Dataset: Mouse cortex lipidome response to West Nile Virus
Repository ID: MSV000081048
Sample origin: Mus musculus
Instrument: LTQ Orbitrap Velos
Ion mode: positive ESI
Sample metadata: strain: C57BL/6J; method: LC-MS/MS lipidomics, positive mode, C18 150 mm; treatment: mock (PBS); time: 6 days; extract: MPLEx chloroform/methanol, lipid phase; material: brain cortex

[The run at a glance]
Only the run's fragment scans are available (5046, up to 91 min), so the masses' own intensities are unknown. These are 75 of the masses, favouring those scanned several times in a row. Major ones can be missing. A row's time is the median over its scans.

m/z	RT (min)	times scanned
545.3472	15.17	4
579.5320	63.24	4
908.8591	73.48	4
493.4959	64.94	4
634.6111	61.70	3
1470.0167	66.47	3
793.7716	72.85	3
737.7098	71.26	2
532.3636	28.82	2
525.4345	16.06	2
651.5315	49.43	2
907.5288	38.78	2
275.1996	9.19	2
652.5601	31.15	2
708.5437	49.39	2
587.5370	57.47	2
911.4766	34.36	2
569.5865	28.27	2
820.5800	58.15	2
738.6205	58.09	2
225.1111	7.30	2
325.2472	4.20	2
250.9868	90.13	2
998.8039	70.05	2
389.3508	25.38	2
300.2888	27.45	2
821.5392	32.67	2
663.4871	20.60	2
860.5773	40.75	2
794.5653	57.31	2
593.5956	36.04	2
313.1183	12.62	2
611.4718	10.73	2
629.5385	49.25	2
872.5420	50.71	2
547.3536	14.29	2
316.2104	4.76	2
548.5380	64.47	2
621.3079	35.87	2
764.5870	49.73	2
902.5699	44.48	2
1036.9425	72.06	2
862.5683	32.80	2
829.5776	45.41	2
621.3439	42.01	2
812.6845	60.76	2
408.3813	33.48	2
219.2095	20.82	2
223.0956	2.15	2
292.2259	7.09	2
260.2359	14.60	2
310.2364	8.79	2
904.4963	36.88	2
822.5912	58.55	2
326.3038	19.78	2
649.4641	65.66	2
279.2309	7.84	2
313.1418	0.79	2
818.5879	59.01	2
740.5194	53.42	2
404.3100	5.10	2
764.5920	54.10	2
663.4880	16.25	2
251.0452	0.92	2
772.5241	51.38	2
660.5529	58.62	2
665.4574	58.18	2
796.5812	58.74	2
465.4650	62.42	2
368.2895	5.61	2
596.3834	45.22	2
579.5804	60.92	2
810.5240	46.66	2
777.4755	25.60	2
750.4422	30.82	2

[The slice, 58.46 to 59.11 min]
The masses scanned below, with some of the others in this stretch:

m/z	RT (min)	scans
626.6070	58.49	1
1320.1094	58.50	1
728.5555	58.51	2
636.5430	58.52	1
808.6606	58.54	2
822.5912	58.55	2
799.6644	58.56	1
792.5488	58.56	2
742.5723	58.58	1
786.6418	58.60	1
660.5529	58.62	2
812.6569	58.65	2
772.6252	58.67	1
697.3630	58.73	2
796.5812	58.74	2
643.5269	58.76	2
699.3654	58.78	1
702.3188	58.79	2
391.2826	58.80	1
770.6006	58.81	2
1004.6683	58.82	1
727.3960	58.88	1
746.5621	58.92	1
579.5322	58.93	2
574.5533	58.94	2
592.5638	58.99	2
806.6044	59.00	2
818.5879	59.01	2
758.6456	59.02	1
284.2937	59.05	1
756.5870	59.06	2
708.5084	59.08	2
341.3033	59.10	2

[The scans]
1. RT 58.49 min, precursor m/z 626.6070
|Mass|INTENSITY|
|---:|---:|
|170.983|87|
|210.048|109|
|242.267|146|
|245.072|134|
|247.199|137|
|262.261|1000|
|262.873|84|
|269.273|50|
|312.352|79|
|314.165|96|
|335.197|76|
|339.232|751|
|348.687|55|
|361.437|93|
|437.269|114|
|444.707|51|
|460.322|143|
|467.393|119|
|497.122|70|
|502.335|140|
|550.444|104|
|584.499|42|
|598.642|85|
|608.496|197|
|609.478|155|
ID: Ion formula probably C39H80NO4+. This scan alone may not settle the call.

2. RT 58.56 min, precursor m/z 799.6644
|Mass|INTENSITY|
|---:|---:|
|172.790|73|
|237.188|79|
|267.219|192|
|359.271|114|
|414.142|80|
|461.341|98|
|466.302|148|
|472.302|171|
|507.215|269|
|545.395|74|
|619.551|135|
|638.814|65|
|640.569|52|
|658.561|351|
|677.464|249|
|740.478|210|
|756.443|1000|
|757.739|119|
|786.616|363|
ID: Composition C46H92N2O6P+; not identified further. This scan alone may not settle the call.

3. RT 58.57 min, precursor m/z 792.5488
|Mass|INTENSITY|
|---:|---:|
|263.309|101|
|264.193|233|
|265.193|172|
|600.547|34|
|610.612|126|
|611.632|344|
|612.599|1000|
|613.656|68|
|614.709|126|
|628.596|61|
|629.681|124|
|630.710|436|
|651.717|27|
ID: Composition C45H79NO8P+; not identified further. This scan alone may not settle the call. Much of the strong signal is not assigned to this ion.

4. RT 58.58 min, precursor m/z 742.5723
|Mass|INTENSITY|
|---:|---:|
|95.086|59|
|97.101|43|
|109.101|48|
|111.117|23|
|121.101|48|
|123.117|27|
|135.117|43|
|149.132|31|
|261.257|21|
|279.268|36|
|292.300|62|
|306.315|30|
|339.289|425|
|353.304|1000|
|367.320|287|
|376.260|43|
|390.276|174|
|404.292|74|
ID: Ion formula probably C42H81NO7P+.
Peak assignments:
m/z 95.086 C7H11+
m/z 97.101 C7H13+
m/z 109.101 C8H13+
m/z 121.101 C9H13+
m/z 135.117 C10H15+
m/z 292.300 C20H38N+
m/z 339.289 C21H39O3+
m/z 353.304 C22H41O3+
m/z 367.320 C23H43O3+
m/z 376.260 C19H39NO4P+
m/z 390.276 C20H41NO4P+
m/z 404.292 C21H43NO4P+

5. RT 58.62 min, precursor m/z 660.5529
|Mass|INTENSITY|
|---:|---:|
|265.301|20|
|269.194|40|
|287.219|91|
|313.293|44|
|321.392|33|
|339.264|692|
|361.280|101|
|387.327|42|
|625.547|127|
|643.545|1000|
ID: Composition C41H74NO5+; not identified further. This scan alone may not settle the call. Much of the strong signal is not assigned to this ion.

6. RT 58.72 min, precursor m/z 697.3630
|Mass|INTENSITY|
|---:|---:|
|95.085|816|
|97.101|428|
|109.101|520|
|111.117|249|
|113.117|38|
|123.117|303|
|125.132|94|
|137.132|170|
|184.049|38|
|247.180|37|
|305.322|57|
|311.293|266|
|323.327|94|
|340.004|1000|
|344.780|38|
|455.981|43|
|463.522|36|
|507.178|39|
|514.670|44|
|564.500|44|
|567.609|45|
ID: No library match. Formula: undetermined. Small ions: 137.132 C10H17+, 125.132 C9H17+, 123.117 C9H15+, 111.117 C8H15+, 109.101 C8H13+, 97.101 C7H13+, 95.085 C7H11+.

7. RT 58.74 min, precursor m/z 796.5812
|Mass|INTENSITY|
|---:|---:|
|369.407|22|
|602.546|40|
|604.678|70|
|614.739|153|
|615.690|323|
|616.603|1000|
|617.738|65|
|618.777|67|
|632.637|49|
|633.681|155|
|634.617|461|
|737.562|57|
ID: Ion formula probably C45H83NO8P+. (p = 0.50).
Peak assignments:
m/z 616.603 C41H78NO2+ loss of C4H5O6P

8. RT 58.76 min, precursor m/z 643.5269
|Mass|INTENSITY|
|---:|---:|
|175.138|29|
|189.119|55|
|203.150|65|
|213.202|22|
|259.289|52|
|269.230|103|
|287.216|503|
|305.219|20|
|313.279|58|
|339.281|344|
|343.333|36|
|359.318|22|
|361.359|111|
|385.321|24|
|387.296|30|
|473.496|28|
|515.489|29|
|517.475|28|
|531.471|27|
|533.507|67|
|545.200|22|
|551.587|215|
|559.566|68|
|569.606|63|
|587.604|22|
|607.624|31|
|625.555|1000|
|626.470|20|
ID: Composition C41H71O5+; not identified further. This scan alone may not settle the call. Much of the strong signal is not assigned to this ion.

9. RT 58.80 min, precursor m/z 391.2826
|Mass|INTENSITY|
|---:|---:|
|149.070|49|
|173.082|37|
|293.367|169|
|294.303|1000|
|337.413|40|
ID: Ion formula probably C24H39O4+. This scan alone may not settle the call. Much of the strong signal is not assigned to this ion.

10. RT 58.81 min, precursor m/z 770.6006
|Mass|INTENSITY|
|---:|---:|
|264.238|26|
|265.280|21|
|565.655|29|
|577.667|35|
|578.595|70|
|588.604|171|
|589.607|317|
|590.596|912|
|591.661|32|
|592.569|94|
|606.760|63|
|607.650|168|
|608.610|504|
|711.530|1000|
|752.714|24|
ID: C42H86NNaO7P+; most likely C42H86NO7P as [M+Na]+. No structure assigned. (p = 0.81). Class: Glycerophospholipids. This scan alone may not settle the call.
Peak assignments:
m/z 588.604 C38H79NNaO+ loss of C4H7O6P
m/z 711.530 C39H77NaO7P+ loss of C3H9N

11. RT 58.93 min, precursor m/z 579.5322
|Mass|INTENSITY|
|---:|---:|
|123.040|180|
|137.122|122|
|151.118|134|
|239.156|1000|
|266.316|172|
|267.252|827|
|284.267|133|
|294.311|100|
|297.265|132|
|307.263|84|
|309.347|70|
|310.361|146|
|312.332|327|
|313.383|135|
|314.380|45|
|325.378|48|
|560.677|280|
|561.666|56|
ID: Composition C37H71O4+; not identified further. This scan alone may not settle the call.

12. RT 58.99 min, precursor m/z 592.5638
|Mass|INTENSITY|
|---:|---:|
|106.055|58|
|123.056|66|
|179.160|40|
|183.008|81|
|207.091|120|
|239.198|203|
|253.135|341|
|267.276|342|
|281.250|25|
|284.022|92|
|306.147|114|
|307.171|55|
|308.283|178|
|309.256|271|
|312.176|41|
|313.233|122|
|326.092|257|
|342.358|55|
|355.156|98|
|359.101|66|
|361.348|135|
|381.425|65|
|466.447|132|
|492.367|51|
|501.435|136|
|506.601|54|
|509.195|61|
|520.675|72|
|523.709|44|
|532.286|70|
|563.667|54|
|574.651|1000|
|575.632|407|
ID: Composition C38H74NO3+; not identified further. This scan alone may not settle the call.

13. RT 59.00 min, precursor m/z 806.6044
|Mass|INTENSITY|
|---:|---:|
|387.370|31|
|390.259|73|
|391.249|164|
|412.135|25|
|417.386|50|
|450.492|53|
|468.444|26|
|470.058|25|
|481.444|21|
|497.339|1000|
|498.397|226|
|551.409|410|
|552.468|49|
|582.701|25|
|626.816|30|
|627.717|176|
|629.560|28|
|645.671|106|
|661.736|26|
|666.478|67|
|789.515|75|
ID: Ion formula probably C47H85NO7P+.
Peak assignments:
m/z 497.339 C28H50O5P+
m/z 551.409 C32H58NO4P+•

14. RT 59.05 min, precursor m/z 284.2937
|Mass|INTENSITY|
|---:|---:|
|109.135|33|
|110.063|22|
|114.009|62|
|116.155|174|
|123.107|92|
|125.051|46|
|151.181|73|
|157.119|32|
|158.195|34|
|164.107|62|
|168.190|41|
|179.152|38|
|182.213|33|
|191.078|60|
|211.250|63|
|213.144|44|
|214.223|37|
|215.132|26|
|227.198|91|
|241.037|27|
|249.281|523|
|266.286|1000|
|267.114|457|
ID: Composition C18H38NO+; not identified further.

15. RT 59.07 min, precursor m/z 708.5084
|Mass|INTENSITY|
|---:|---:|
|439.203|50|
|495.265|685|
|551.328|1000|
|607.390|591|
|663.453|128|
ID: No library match. Tentative formulas, best first: C44H71NO4P+, score 0.19. Precursor loses C2H7N to 663.453.

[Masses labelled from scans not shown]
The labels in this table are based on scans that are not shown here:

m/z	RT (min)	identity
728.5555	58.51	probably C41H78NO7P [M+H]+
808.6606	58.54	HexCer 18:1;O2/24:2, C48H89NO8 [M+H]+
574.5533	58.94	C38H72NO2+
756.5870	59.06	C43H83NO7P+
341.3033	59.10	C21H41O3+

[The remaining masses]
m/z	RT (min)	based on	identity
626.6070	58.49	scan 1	tentatively C39H80NO4+
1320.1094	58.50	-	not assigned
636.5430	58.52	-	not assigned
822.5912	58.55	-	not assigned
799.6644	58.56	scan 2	probably C46H92N2O6P+
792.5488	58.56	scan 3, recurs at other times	probably C45H79NO8P+ (the spectrum may be mixed) (perhaps background, or a peak's tail)
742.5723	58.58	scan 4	tentatively C42H81NO7P+
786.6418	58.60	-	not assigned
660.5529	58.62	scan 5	probably C41H74NO5+ (the spectrum may be mixed)
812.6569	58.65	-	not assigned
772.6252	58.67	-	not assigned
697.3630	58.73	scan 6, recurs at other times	not assigned (perhaps background, or a peak's tail)
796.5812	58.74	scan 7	tentatively C45H83NO8P+
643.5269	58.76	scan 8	probably C41H71O5+ (the spectrum may be mixed)
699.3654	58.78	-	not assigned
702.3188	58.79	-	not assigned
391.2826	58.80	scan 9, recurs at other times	tentatively C24H39O4+ (the spectrum may be mixed) (perhaps background, or a peak's tail)
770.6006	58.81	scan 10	probably C42H86NO7P [M+Na]+
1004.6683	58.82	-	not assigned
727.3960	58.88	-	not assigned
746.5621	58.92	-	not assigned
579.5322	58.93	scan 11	probably C37H71O4+
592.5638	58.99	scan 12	probably C38H74NO3+
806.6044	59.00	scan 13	tentatively C47H85NO7P+
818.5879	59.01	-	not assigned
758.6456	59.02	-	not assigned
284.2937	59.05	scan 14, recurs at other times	probably C18H38NO+ (perhaps background, or a peak's tail)
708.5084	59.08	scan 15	not assigned